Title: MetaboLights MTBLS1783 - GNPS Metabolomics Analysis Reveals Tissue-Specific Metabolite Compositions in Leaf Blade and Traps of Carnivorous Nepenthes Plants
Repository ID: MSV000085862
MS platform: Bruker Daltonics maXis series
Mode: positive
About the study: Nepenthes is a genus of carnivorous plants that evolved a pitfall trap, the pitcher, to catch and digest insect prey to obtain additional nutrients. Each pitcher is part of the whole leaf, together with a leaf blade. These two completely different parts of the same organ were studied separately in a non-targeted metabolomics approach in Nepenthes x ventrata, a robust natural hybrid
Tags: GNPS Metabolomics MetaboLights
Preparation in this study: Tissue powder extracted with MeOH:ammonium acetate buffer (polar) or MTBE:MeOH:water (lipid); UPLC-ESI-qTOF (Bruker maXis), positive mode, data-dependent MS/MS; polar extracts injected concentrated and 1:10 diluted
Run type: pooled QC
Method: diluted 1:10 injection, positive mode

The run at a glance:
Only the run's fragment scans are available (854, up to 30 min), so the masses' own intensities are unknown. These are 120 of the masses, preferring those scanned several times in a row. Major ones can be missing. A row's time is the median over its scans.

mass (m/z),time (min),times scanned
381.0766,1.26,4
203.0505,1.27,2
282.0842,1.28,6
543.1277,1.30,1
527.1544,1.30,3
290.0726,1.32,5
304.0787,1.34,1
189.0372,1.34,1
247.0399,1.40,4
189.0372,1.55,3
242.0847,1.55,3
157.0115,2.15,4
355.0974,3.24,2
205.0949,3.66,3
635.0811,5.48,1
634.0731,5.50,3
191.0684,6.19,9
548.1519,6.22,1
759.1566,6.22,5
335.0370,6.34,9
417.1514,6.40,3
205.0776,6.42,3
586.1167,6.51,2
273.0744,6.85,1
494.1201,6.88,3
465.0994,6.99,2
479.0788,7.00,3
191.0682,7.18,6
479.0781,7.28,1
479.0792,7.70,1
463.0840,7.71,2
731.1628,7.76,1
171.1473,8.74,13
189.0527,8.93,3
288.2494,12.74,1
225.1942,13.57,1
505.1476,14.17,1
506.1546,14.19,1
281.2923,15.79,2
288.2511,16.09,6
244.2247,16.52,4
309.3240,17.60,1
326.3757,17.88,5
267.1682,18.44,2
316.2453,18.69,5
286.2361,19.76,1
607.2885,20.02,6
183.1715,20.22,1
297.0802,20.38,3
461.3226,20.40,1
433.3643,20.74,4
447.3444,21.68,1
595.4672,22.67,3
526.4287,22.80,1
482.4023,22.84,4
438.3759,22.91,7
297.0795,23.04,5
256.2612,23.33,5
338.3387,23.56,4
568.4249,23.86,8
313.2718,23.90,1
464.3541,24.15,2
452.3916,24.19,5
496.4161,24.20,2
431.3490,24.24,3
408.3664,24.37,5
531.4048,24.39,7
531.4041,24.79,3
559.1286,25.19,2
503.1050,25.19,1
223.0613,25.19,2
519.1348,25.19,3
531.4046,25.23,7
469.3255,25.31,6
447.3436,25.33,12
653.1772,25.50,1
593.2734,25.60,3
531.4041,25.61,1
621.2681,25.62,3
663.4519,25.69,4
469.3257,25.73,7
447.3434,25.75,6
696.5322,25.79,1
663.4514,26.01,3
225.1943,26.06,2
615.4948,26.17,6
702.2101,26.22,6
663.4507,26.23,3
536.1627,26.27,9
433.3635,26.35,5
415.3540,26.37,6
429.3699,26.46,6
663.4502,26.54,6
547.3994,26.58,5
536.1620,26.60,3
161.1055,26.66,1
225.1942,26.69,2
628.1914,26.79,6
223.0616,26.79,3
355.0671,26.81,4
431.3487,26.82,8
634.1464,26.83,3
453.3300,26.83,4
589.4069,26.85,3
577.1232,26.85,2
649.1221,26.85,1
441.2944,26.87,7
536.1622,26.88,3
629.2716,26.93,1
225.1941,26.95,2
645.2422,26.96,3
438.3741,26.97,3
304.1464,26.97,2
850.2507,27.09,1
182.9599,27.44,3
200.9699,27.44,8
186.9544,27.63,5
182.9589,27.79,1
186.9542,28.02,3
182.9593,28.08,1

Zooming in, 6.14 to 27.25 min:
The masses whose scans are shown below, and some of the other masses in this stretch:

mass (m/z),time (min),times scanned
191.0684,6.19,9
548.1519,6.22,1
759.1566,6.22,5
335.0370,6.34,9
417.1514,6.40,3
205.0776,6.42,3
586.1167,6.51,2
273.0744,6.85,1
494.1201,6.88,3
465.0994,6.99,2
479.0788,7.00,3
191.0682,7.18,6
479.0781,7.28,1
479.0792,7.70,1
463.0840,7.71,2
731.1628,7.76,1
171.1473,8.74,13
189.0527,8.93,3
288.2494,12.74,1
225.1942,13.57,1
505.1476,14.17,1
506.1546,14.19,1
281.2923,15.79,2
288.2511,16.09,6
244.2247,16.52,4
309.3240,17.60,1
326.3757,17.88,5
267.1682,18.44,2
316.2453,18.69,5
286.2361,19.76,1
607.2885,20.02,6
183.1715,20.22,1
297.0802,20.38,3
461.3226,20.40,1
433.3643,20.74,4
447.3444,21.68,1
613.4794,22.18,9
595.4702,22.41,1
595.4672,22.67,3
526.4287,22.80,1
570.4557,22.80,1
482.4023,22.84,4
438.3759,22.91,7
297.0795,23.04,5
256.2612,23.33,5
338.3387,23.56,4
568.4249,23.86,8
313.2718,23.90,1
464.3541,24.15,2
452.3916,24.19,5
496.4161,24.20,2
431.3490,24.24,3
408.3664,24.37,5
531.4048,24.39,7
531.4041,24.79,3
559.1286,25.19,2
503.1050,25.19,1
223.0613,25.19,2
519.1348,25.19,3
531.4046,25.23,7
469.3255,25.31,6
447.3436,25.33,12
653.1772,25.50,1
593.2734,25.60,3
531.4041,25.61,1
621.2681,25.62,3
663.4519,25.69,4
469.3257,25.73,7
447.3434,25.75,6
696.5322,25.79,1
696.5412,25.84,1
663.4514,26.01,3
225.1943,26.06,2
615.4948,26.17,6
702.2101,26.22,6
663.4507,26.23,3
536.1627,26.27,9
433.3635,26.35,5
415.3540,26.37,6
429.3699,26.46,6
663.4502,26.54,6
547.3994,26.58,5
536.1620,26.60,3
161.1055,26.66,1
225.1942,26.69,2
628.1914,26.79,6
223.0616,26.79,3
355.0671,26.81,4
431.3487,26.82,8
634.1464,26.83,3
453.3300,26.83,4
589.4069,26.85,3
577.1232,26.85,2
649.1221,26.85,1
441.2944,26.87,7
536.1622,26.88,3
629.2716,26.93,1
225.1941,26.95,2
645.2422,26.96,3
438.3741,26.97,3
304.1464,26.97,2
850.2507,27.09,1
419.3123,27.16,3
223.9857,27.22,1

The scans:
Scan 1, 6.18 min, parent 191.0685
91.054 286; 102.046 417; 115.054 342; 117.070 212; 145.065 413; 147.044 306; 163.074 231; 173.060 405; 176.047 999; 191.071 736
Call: Ion formula C11H11O3+; adduct and structure open. Estimated probability 1.00.
Peak formulas, by exact mass:
  91.054 = C7H7+
  102.046 = C8H6+•
  115.054 = C9H7+
  117.070 = C9H9+
  145.065 = C10H9O+
  147.044 = C9H7O2+
  163.074 = C10H11O2+
  173.060 = C11H9O2+
  176.047 = C10H8O3+•
  191.071 = C11H11O3+ (precursor)

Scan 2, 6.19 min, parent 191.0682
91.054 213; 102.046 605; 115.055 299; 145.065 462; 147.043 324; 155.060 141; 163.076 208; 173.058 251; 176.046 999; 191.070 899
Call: Ion formula C11H11O3+; adduct and structure open. Estimated probability 1.00.
Peak formulas, by exact mass:
  91.054 = C7H7+
  102.046 = C8H6+•
  115.055 = C9H7+
  145.065 = C10H9O+
  147.043 = C9H7O2+
  163.076 = C10H11O2+
  173.058 = C11H9O2+
  176.046 = C10H8O3+•
  191.070 = C11H11O3+ (precursor)

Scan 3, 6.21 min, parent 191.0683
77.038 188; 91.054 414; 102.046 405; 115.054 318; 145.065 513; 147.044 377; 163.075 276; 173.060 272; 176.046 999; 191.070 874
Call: Ion formula C11H11O3+; adduct and structure open. Estimated probability 1.00.
Peak formulas, by exact mass:
  77.038 = C6H5+
  91.054 = C7H7+
  102.046 = C8H6+•
  115.054 = C9H7+
  145.065 = C10H9O+
  147.044 = C9H7O2+
  163.075 = C10H11O2+
  173.060 = C11H9O2+
  176.046 = C10H8O3+•
  191.070 = C11H11O3+ (precursor)

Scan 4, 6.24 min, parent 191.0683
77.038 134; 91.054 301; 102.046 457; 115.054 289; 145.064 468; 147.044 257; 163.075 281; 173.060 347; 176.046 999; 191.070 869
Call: Ion formula C11H11O3+; adduct and structure open. Estimated probability 1.00.
Peak formulas, by exact mass:
  77.038 = C6H5+
  91.054 = C7H7+
  102.046 = C8H6+•
  115.054 = C9H7+
  145.064 = C10H9O+
  147.044 = C9H7O2+
  163.075 = C10H11O2+
  173.060 = C11H9O2+
  176.046 = C10H8O3+•
  191.070 = C11H11O3+ (precursor)

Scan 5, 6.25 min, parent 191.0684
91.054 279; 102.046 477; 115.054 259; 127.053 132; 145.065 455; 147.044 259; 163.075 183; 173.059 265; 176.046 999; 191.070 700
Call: Ion formula C11H11O3+; adduct and structure open. Estimated probability 1.00.
Peak formulas, by exact mass:
  91.054 = C7H7+
  102.046 = C8H6+•
  115.054 = C9H7+
  127.053 = C10H7+
  145.065 = C10H9O+
  147.044 = C9H7O2+
  163.075 = C10H11O2+
  173.059 = C11H9O2+
  176.046 = C10H8O3+•
  191.070 = C11H11O3+ (precursor)

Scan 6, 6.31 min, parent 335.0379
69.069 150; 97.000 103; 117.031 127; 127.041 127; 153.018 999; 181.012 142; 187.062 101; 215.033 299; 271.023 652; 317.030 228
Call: Likely formula C15H10O9 ([M+H]+, ion C15H11O9+). Estimated probability 0.92.
Peak formulas, by exact mass:
  153.018 = C7H5O4+
  181.012 = C8H5O5+
  215.033 = C12H7O4+
  317.030 = C15H9O8+

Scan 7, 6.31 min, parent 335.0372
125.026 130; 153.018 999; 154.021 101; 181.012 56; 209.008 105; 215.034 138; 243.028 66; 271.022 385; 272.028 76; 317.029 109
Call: Likely formula C15H10O9 ([M+H]+, ion C15H11O9+). Estimated probability 0.95.
Peak formulas, by exact mass:
  153.018 = C7H5O4+
  181.012 = C8H5O5+
  209.008 = C9H5O6+
  215.034 = C12H7O4+
  243.028 = C13H7O5+
  317.029 = C15H9O8+

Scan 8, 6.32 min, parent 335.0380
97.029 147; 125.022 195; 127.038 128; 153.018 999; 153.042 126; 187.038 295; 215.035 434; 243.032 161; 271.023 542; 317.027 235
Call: Likely formula C15H10O9 ([M+H]+, ion C15H11O9+). Estimated probability 0.96.
Peak formulas, by exact mass:
  97.029 = C5H5O2+
  125.022 = C6H5O3+
  153.018 = C7H5O4+
  187.038 = C11H7O3+
  317.027 = C15H9O8+

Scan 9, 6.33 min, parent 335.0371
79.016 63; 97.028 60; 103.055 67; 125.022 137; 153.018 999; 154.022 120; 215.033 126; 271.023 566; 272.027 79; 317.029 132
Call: Likely formula C15H10O9 ([M+H]+, ion C15H11O9+). Estimated probability 0.97.
Peak formulas, by exact mass:
  97.028 = C5H5O2+
  103.055 = C8H7+
  125.022 = C6H5O3+
  153.018 = C7H5O4+
  215.033 = C12H7O4+
  317.029 = C15H9O8+

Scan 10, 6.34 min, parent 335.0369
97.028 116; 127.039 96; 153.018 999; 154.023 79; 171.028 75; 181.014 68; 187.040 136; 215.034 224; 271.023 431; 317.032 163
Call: Likely formula C15H10O9 ([M+H]+, ion C15H11O9+). Estimated probability 0.97.
Peak formulas, by exact mass:
  97.028 = C5H5O2+
  153.018 = C7H5O4+
  171.028 = C7H7O5+
  181.014 = C8H5O5+
  187.040 = C11H7O3+
  215.034 = C12H7O4+

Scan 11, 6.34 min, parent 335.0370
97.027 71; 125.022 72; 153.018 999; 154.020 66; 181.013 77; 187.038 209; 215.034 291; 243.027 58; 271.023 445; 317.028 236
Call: Likely formula C15H10O9 ([M+H]+, ion C15H11O9+). Estimated probability 0.98.
Peak formulas, by exact mass:
  125.022 = C6H5O3+
  153.018 = C7H5O4+
  181.013 = C8H5O5+
  187.038 = C11H7O3+
  215.034 = C12H7O4+
  243.027 = C13H7O5+
  317.028 = C15H9O8+

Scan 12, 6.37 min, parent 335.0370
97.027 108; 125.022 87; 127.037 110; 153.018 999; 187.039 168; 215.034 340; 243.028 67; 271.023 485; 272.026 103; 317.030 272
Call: Likely formula C15H10O9 ([M+H]+, ion C15H11O9+). Estimated probability 0.99.
Peak formulas, by exact mass:
  97.027 = C5H5O2+
  125.022 = C6H5O3+
  153.018 = C7H5O4+
  187.039 = C11H7O3+
  215.034 = C12H7O4+
  243.028 = C13H7O5+
  317.030 = C15H9O8+

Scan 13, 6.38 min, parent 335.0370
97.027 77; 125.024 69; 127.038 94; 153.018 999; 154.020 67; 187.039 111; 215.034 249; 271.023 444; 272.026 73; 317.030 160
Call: Likely formula C15H10O9 ([M+H]+, ion C15H11O9+). Estimated probability 0.99.
Peak formulas, by exact mass:
  97.027 = C5H5O2+
  125.024 = C6H5O3+
  153.018 = C7H5O4+
  187.039 = C11H7O3+
  215.034 = C12H7O4+
  317.030 = C15H9O8+

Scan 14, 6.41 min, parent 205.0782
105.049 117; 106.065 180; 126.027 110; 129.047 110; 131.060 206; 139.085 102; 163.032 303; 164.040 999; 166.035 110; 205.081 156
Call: Likely formula C11H12N2S ([M+H]+, ion C11H13N2S+). Estimated probability 0.95.
Peak formulas, by exact mass:
  105.049 = C3H9N2S+
  106.065 = C7H8N+
  129.047 = C5H9N2S+
  131.060 = C8H7N2+
  163.032 = C8H7N2S+
  164.040 = C8H8N2S+•
  205.081 = C11H13N2S+ (precursor)
Candidates for C11H12N2S [M+H]+, with the chance of each:
  6-methyl-2-prop-2-enylsulfanyl-1H-benzimidazole, C=CCSc1nc2ccc(C)cc2[nH]1, p=0.38
  4-methyl-2-prop-2-enylsulfanyl-1H-benzimidazole, C=CCSc1nc2c(C)cccc2[nH]1, p=0.04
  something else, p=0.58

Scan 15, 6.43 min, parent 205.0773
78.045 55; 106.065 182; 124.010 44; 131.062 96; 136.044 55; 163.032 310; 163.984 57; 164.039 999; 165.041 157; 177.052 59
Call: Likely formula C11H12N2S ([M+H]+, ion C11H13N2S+). Estimated probability 0.97.
Peak formulas, by exact mass:
  106.065 = C7H8N+
  163.032 = C8H7N2S+
  164.039 = C8H8N2S+•
Candidates for C11H12N2S [M+H]+, with the chance of each:
  6-methyl-2-prop-2-enylsulfanyl-1H-benzimidazole, C=CCSc1nc2ccc(C)cc2[nH]1, p=0.38
  4-methyl-2-prop-2-enylsulfanyl-1H-benzimidazole, C=CCSc1nc2c(C)cccc2[nH]1, p=0.04
  something else, p=0.58

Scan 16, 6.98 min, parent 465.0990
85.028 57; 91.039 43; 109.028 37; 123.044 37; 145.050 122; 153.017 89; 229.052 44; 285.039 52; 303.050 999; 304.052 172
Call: Formula C21H20O12, ion [M+H]+. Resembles Hyperoside (O=c1c(OC2OC(CO)C(O)C(O)C2O)c(-c2ccc(O)c(O)c2)oc2cc(O)cc(O)c12) but not peak for peak; possibly an isomer. The spectrum does not separate it from Isoquercitroside (O=c1c(OC2OC(C(O)CO)C(O)C2O)c(-c2ccc(O)c(O)c2)oc2cc(O)cc(O)c12).
Peak formulas, by exact mass:
  91.039 = C3H7O3+
  153.017 = C7H5O4+
  285.039 = C15H9O6+
  303.050 = C15H11O7+

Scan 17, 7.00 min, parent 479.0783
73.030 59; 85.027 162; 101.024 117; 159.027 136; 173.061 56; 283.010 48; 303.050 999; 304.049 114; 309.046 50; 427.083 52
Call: Formula C21H18O13, ion [M+H]+. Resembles Quercetin-3-O-glucuronide (O=C(O)C1OC(Oc2c(-c3ccc(O)c(O)c3)oc3cc(O)cc(O)c3c2=O)C(O)C(O)C1O) but not peak for peak; possibly an isomer.
Peak formulas, by exact mass:
  85.027 = C4H5O2+
  159.027 = C6H7O5+
  303.050 = C15H11O7+

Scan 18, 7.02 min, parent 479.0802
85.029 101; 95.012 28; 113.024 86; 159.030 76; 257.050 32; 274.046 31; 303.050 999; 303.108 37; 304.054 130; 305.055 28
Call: Level 3: C21H18O13 | [M+H]+ | Quercetin-3-O-glucuronide or isomer | O=C(O)C1OC(Oc2c(-c3ccc(O)c(O)c3)oc3cc(O)cc(O)c3c2=O)C(O)C(O)C1O.
Peak formulas, by exact mass:
  85.029 = C4H5O2+
  95.012 = C5H3O2+
  113.024 = C5H5O3+
  303.050 = C15H11O7+

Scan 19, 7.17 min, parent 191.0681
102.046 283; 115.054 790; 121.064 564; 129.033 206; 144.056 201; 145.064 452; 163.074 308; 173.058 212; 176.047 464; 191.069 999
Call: Ion formula probably C11H11O3+. Estimated probability 0.87.
Peak formulas, by exact mass:
  102.046 = C8H6+•
  115.054 = C9H7+
  121.064 = C8H9O+
  129.033 = C9H5O+
  144.056 = C10H8O+•
  145.064 = C10H9O+
  163.074 = C10H11O2+
  173.058 = C11H9O2+
  176.047 = C10H8O3+•
  191.069 = C11H11O3+ (precursor)

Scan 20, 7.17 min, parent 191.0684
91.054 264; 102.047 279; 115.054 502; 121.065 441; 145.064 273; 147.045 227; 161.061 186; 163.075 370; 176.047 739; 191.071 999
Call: Likely formula C11H10O3 ([M+H]+, ion C11H11O3+). Estimated probability 0.92.
Peak formulas, by exact mass:
  91.054 = C7H7+
  102.047 = C8H6+•
  115.054 = C9H7+
  121.065 = C8H9O+
  145.064 = C10H9O+
  147.045 = C9H7O2+
  163.075 = C10H11O2+
  176.047 = C10H8O3+•
  191.071 = C11H11O3+ (precursor)

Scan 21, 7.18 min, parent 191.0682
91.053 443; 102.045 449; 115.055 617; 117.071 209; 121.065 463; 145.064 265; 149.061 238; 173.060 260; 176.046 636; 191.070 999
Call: Ion formula C11H11O3+; adduct and structure open. Estimated probability 1.00.
Peak formulas, by exact mass:
  91.053 = C7H7+
  102.045 = C8H6+•
  115.055 = C9H7+
  117.071 = C9H9+
  121.065 = C8H9O+
  145.064 = C10H9O+
  173.060 = C11H9O2+
  176.046 = C10H8O3+•
  191.070 = C11H11O3+ (precursor)

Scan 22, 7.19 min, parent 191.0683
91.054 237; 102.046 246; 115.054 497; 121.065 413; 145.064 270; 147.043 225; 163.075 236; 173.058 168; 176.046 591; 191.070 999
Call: Ion formula C11H11O3+; adduct and structure open. Estimated probability 1.00.
Peak formulas, by exact mass:
  91.054 = C7H7+
  102.046 = C8H6+•
  115.054 = C9H7+
  121.065 = C8H9O+
  145.064 = C10H9O+
  147.043 = C9H7O2+
  163.075 = C10H11O2+
  173.058 = C11H9O2+
  176.046 = C10H8O3+•
  191.070 = C11H11O3+ (precursor)

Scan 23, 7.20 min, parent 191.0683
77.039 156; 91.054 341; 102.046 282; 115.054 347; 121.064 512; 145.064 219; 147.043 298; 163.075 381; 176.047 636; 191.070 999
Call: Ion formula C11H11O3+; adduct and structure open. Estimated probability 1.00.
Peak formulas, by exact mass:
  77.039 = C6H5+
  91.054 = C7H7+
  102.046 = C8H6+•
  115.054 = C9H7+
  121.064 = C8H9O+
  145.064 = C10H9O+
  147.043 = C9H7O2+
  163.075 = C10H11O2+
  176.047 = C10H8O3+•
  191.070 = C11H11O3+ (precursor)

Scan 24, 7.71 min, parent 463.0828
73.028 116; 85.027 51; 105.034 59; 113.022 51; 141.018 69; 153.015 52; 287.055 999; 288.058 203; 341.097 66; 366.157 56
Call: Ion formula C21H19O12+; adduct and structure open. Estimated probability 0.99.
Peak formulas, by exact mass:
  73.028 = C3H5O2+
  85.027 = C4H5O2+
  105.034 = C7H5O+
  113.022 = C5H5O3+
  141.018 = C6H5O4+
  287.055 = C15H11O6+
Candidates, with the chance of each:
  O=C(O)C1OC(Oc2cc3c(O)cc(O)cc3[o+]c2-c2ccc(O)c(O)c2)C(O)C(O)C1O as [M]+, p=0.10
  O=C(O)C1OC(Oc2cc(O)c3cc(O)c(-c4ccc(O)c(O)c4)[o+]c3c2)C(O)C(O)C1O as [M]+, p=0.05
  Luteolin 7-glucuronide, O=C(O)C1OC(Oc2cc(O)c3c(=O)cc(-c4ccc(O)c(O)c4)oc3c2)C(O)C(O)C1O as [M+H]+, p=0.04
  something else, p=0.81

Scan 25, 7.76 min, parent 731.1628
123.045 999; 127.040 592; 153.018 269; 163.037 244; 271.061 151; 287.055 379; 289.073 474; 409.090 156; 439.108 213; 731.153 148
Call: Ion formula probably C30H35O21+. Estimated probability 0.53.
Peak formulas, by exact mass:
  123.045 = C7H7O2+
  127.040 = C6H7O3+
  153.018 = C7H5O4+
  271.061 = C15H11O5+
  287.055 = C15H11O6+
  409.090 = C22H17O8+
  439.108 = C16H23O14+

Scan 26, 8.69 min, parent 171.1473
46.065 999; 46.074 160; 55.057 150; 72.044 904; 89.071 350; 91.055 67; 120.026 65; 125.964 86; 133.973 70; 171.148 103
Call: Likely formula C9H18N2O ([M+H]+, ion C9H19N2O+). Estimated probability 0.97. Class: Organic carbonic acids and derivatives.
Peak formulas, by exact mass:
  46.065 = C2H8N+
  72.044 = C3H6NO+
  89.071 = C3H9N2O+
  91.055 = C7H7+
  171.148 = C9H19N2O+ (precursor)
Candidates for C9H18N2O [M+H]+, with the chance of each:
  3-Cyclohexyl-1,1-dimethylurea, CN(C)C(=O)NC1CCCCC1, p=0.38
  something else, p=0.62

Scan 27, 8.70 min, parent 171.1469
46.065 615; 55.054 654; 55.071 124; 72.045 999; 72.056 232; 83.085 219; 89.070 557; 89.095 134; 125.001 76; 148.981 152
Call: Likely formula C9H18N2O ([M+H]+, ion C9H19N2O+). Estimated probability 0.96.
Peak formulas, by exact mass:
  46.065 = C2H8N+
  55.054 = C4H7+
  72.045 = C3H6NO+
  83.085 = C6H11+
  89.070 = C3H9N2O+
  89.095 = C5H13O+
Candidates for C9H18N2O [M+H]+, with the chance of each:
  3-Cyclohexyl-1,1-dimethylurea, CN(C)C(=O)NC1CCCCC1, p=0.38
  something else, p=0.62

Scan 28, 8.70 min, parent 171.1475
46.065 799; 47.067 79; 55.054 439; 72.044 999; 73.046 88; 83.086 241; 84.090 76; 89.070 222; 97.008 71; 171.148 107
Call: Likely formula C9H18N2O ([M+H]+, ion C9H19N2O+). Estimated probability 0.95.
Peak formulas, by exact mass:
  46.065 = C2H8N+
  55.054 = C4H7+
  72.044 = C3H6NO+
  83.086 = C6H11+
  89.070 = C3H9N2O+
  171.148 = C9H19N2O+ (precursor)
Candidates for C9H18N2O [M+H]+, with the chance of each:
  3-Cyclohexyl-1,1-dimethylurea, CN(C)C(=O)NC1CCCCC1, p=0.37
  something else, p=0.63

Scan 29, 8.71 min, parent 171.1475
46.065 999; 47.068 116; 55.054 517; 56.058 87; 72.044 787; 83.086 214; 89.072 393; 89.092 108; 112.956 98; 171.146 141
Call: Likely formula C9H18N2O ([M+H]+, ion C9H19N2O+). Estimated probability 0.95.
Peak formulas, by exact mass:
  46.065 = C2H8N+
  55.054 = C4H7+
  72.044 = C3H6NO+
  83.086 = C6H11+
  89.072 = C3H9N2O+
Candidates for C9H18N2O [M+H]+, with the chance of each:
  3-Cyclohexyl-1,1-dimethylurea, CN(C)C(=O)NC1CCCCC1, p=0.37
  something else, p=0.63

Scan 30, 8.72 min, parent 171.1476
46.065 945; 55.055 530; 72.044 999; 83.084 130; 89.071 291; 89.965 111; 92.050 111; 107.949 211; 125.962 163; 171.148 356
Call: Likely formula C9H18N2O ([M+H]+, ion C9H19N2O+). Estimated probability 0.95.
Peak formulas, by exact mass:
  46.065 = C2H8N+
  55.055 = C4H7+
  72.044 = C3H6NO+
  83.084 = C6H11+
  89.071 = C3H9N2O+
  92.050 = C6H6N+
  171.148 = C9H19N2O+ (precursor)
Candidates for C9H18N2O [M+H]+, with the chance of each:
  3-Cyclohexyl-1,1-dimethylurea, CN(C)C(=O)NC1CCCCC1, p=0.37
  something else, p=0.63

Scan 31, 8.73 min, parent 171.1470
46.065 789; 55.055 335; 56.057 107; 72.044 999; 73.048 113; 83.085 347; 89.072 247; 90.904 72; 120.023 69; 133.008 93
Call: Likely formula C9H18N2O ([M+H]+, ion C9H19N2O+). Estimated probability 0.95.
Peak formulas, by exact mass:
  46.065 = C2H8N+
  55.055 = C4H7+
  72.044 = C3H6NO+
  83.085 = C6H11+
Candidates for C9H18N2O [M+H]+, with the chance of each:
  3-Cyclohexyl-1,1-dimethylurea, CN(C)C(=O)NC1CCCCC1, p=0.38
  something else, p=0.62

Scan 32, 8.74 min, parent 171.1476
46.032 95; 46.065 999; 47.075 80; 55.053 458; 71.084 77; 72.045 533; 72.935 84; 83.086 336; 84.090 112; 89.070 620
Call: Likely formula C9H18N2O ([M+H]+, ion C9H19N2O+). Estimated probability 0.94.
Peak formulas, by exact mass:
  46.065 = C2H8N+
  55.053 = C4H7+
  71.084 = C5H11+
  72.045 = C3H6NO+
  83.086 = C6H11+
  89.070 = C3H9N2O+
Candidates for C9H18N2O [M+H]+, with the chance of each:
  3-Cyclohexyl-1,1-dimethylurea, CN(C)C(=O)NC1CCCCC1, p=0.37
  something else, p=0.63

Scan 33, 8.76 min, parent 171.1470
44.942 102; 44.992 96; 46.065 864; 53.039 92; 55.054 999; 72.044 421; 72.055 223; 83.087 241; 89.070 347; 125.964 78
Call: Likely formula C9H18N2O ([M+H]+, ion C9H19N2O+). Estimated probability 0.95.
Peak formulas, by exact mass:
  46.065 = C2H8N+
  53.039 = C4H5+
  55.054 = C4H7+
  72.044 = C3H6NO+
  89.070 = C3H9N2O+
Candidates for C9H18N2O [M+H]+, with the chance of each:
  3-Cyclohexyl-1,1-dimethylurea, CN(C)C(=O)NC1CCCCC1, p=0.37
  something else, p=0.63

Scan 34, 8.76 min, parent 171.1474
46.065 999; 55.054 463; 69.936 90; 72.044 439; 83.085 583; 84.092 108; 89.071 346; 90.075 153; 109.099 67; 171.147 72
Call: Likely formula C9H18N2O ([M+H]+, ion C9H19N2O+). Estimated probability 0.94.
Peak formulas, by exact mass:
  46.065 = C2H8N+
  55.054 = C4H7+
  72.044 = C3H6NO+
  83.085 = C6H11+
  89.071 = C3H9N2O+
  171.147 = C9H19N2O+ (precursor)
Candidates for C9H18N2O [M+H]+, with the chance of each:
  3-Cyclohexyl-1,1-dimethylurea, CN(C)C(=O)NC1CCCCC1, p=0.37
  something else, p=0.63

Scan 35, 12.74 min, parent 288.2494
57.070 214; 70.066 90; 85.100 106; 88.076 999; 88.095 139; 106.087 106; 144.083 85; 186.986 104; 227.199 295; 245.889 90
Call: [M+H]+ of C16H33NO3; a weak lead is Lauryl diethanolamide, CCCCCCCCCCCC(=O)N(CCO)CCO or something close to it. Estimated probability 0.61.
Peak formulas, by exact mass:
  57.070 = C4H9+
  70.066 = C4H8N+
  85.100 = C6H13+
  88.076 = C4H10NO+
  106.087 = C4H12NO2+
  227.199 = C14H27O2+
Candidates for C16H33NO3 [M+H]+, with the chance of each:
  Lauryl diethanolamide, CCCCCCCCCCCC(=O)N(CCO)CCO, p=0.22
  something else, p=0.78

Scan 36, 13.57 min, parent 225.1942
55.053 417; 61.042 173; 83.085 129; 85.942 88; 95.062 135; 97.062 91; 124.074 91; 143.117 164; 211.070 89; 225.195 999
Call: [M+H]+ of C13H24N2O; best candidate, uncertain: Dicyclohexylurea, O=C(NC1CCCCC1)NC1CCCCC1.

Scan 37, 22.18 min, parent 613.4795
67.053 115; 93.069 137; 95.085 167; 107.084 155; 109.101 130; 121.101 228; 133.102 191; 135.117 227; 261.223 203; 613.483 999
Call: Ion formula probably C39H65O5+.
Peak formulas, by exact mass:
  93.069 = C7H9+
  95.085 = C7H11+
  109.101 = C8H13+
  121.101 = C9H13+
  133.102 = C10H13+
  135.117 = C10H15+
  613.483 = C39H65O5+ (precursor)

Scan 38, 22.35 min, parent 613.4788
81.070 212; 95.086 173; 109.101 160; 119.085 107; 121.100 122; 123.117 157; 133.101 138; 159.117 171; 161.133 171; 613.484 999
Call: Ion formula probably C39H65O5+.
Peak formulas, by exact mass:
  81.070 = C6H9+
  95.086 = C7H11+
  109.101 = C8H13+
  119.085 = C9H11+
  121.100 = C9H13+
  123.117 = C9H15+
  133.101 = C10H13+
  159.117 = C12H15+
  161.133 = C12H17+
  613.484 = C39H65O5+ (precursor)

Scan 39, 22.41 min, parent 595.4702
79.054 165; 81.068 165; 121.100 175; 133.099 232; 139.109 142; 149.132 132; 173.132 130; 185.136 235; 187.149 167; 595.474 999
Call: Ion formula probably C39H63O4+. This ion alone may not settle the call.

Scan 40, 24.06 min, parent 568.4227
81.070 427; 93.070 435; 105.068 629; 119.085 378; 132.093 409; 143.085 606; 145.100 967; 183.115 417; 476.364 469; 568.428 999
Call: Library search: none. Formula: undetermined. By mass alone: 119.085 C9H11+, 93.070 C7H9+, 81.070 C6H9+.

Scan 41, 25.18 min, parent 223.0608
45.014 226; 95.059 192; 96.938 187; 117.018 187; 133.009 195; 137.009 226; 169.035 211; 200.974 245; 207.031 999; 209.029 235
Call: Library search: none. Formula: undetermined.

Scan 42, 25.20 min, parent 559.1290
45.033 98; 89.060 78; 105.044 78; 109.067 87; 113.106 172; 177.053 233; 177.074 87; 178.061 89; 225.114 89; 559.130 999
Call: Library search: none. Formula: undetermined. By mass alone: 113.106 C6H13N2+, 89.060 C4H9O2+, 45.033 C2H5O+. Possible markers: 89.060 (polyethylene glycol unit).

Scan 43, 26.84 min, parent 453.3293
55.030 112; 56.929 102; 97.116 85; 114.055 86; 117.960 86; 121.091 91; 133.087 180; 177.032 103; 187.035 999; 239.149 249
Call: Ion formula probably C23H50O6P+. This scan alone may not settle the call. Estimated probability 0.68.
Peak formulas, by exact mass:
  187.035 = C4H12O6P+
Candidates for C23H49O6P [M+H]+, with the chance of each:
  2-ethoxyethyl nonadecoxy hydrogen phosphate, CCCCCCCCCCCCCCCCCCCOOP(=O)(O)OCCOCC, p=0.06
  2-(2-nonadecoxyethoxy)ethyl dihydrogen phosphate, CCCCCCCCCCCCCCCCCCCOCCOCCOP(=O)(O)O, p=0.04
  something else, p=0.90

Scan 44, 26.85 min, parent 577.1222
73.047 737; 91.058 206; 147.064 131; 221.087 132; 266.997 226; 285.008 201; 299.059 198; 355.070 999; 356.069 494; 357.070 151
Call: Reads as siloxane background ion. Estimated probability 0.95.

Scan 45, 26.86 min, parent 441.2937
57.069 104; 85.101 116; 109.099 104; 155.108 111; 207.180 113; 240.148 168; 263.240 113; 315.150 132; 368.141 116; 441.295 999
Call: Ion formula probably C26H42NaO4+. This scan alone may not settle the call.

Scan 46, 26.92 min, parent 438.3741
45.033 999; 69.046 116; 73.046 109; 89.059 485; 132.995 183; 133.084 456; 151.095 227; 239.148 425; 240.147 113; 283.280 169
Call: Ion formula probably C23H52NO6+. This scan alone may not settle the call. Estimated probability 0.71.
Peak formulas, by exact mass:
  45.033 = C2H5O+
  239.148 = C10H23O6+
Candidates for C23H48O6 [M+NH4]+, with the chance of each:
  2-[2-[2-[2-(2-tridecoxyethoxy)ethoxy]ethoxy]ethoxy]ethanol, CCCCCCCCCCCCCOCCOCCOCCOCCOCCO, p=0.24
  CCCCCCCCCC(CCC)OCCOCCOCCOCCOCCO, p=0.03
  something else, p=0.73

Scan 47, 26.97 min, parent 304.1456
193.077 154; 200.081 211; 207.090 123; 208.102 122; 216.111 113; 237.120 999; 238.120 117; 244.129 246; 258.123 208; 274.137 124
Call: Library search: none. Formula: undetermined. Neutral losses: CH2O to 274.137.

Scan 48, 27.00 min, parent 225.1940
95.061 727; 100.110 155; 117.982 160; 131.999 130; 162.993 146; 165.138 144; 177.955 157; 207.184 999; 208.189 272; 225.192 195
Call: Ion formula C13H25N2O+; adduct and structure open. This scan alone may not settle the call.

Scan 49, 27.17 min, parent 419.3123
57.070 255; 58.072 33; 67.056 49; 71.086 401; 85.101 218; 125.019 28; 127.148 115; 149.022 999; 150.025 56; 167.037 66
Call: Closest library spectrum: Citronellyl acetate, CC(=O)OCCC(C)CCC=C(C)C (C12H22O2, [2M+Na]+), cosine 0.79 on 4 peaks; too weak to name it. Formula: undetermined. By mass alone: 127.148 C9H19+, 85.101 C6H13+, 71.086 C5H11+, 57.070 C4H9+.

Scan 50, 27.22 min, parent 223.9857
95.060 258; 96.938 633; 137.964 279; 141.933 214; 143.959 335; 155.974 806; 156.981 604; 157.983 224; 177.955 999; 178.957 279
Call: Reads as inorganic or metal-containing ion. This scan alone may not settle the call. Estimated probability 0.76.

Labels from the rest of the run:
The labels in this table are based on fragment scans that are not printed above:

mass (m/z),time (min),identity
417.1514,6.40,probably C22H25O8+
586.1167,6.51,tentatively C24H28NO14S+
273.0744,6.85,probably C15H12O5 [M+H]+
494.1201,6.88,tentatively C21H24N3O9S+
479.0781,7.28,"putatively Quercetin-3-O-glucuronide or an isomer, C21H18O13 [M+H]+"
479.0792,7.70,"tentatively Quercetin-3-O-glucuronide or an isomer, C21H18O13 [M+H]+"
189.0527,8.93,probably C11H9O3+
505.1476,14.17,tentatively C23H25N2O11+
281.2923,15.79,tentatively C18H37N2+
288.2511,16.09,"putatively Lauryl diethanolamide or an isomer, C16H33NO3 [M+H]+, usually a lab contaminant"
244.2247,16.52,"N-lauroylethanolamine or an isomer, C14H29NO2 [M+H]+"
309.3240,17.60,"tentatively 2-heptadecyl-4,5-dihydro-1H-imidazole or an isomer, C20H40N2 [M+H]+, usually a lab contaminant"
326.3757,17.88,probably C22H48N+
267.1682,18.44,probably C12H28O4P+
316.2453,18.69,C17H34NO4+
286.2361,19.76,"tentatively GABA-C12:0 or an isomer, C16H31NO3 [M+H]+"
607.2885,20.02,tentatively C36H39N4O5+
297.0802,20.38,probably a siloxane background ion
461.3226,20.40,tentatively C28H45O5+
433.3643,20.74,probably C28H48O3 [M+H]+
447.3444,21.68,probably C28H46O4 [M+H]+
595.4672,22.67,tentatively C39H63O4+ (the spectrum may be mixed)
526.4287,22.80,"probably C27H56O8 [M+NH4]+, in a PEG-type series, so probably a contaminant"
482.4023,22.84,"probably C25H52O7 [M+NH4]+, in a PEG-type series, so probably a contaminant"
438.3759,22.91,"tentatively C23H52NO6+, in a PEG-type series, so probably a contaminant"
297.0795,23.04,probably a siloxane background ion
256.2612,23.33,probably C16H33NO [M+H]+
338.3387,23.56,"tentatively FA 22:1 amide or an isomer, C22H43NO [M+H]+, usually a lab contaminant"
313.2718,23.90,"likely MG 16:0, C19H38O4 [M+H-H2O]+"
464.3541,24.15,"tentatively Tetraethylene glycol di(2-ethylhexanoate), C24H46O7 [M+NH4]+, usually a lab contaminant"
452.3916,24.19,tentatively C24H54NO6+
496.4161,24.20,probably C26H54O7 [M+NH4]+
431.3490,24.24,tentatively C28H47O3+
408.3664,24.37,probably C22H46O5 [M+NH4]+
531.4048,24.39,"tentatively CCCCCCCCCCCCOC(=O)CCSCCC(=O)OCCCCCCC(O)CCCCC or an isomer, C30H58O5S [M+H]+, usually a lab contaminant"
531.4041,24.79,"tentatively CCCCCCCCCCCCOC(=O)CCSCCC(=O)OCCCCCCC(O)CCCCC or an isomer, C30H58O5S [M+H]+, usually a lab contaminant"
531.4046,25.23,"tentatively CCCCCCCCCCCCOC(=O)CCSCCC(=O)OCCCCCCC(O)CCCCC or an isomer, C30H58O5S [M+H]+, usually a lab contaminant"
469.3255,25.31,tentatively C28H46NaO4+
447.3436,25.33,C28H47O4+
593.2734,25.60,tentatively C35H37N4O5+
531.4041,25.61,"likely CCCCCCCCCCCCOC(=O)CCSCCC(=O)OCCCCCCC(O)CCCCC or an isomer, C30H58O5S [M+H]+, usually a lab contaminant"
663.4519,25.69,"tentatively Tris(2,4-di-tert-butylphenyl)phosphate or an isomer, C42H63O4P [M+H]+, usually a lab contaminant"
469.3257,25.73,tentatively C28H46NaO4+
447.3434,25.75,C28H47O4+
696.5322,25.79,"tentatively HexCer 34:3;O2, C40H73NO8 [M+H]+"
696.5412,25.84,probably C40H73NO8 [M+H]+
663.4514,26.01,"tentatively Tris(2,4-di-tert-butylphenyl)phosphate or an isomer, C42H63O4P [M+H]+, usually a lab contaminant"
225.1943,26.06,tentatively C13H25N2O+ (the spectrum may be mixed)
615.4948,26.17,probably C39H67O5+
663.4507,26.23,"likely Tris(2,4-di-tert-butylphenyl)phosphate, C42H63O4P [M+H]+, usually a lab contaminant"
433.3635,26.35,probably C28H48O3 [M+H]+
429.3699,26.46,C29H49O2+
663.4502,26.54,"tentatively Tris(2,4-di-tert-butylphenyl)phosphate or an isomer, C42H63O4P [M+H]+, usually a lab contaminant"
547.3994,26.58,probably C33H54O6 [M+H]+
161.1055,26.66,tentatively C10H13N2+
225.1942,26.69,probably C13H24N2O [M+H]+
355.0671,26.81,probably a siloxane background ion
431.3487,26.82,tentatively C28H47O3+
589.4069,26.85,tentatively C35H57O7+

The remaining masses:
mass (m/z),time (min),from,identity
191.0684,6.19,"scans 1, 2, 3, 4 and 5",C11H11O3+
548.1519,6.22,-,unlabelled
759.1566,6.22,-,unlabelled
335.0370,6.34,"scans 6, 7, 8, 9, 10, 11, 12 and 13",probably C15H10O9 [M+H]+
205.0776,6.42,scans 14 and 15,probably C11H12N2S [M+H]+
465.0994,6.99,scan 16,"tentatively Hyperoside or an isomer, C21H20O12 [M+H]+"
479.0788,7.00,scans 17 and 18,"tentatively Quercetin-3-O-glucuronide or an isomer, C21H18O13 [M+H]+"
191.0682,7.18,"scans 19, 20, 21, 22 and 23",probably C11H10O3 [M+H]+
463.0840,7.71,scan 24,C21H19O12+
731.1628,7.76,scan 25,tentatively C30H35O21+
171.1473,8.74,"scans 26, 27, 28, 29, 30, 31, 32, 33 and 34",probably C9H18N2O [M+H]+
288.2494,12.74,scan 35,"tentatively Lauryl diethanolamide or an isomer, C16H33NO3 [M+H]+, usually a lab contaminant"
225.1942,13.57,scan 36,"tentatively Dicyclohexylurea, C13H24N2O [M+H]+, usually a lab contaminant"
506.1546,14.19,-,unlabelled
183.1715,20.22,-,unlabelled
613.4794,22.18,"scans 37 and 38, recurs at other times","tentatively C39H65O5+ (perhaps background, or a peak's tail)"
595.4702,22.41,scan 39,tentatively C39H63O4+
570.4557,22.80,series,"probably a PEG-type polymer or detergent, one of a series 44.026 Da apart in neutral mass"
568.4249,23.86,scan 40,unlabelled
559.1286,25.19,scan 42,unlabelled
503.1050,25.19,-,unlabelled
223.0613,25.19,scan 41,unlabelled
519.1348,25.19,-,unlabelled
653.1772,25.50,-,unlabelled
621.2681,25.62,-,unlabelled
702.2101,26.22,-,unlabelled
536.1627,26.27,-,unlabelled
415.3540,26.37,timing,probably [M+H-H2O]+ of the molecule that gives 433.3635 (C28H48O3)
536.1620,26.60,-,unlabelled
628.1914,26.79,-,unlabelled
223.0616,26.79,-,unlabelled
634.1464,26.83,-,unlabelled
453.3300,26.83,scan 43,tentatively C23H50O6P+
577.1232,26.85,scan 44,probably a siloxane background ion
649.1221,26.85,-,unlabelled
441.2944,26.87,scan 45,tentatively C26H42NaO4+
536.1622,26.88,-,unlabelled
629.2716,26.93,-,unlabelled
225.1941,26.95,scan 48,probably C13H25N2O+
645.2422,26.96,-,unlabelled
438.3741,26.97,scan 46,tentatively C23H52NO6+
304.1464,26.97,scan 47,unlabelled
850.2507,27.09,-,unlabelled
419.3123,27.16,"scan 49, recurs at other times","unlabelled (perhaps background, or a peak's tail)"
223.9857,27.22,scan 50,probably an inorganic or metal-containing ion

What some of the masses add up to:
- At 26.35 min, 2 masses probably come from one molecule, C28H48O3: 433.3635 [M+H]+ and 415.3540 [M+H-H2O]+.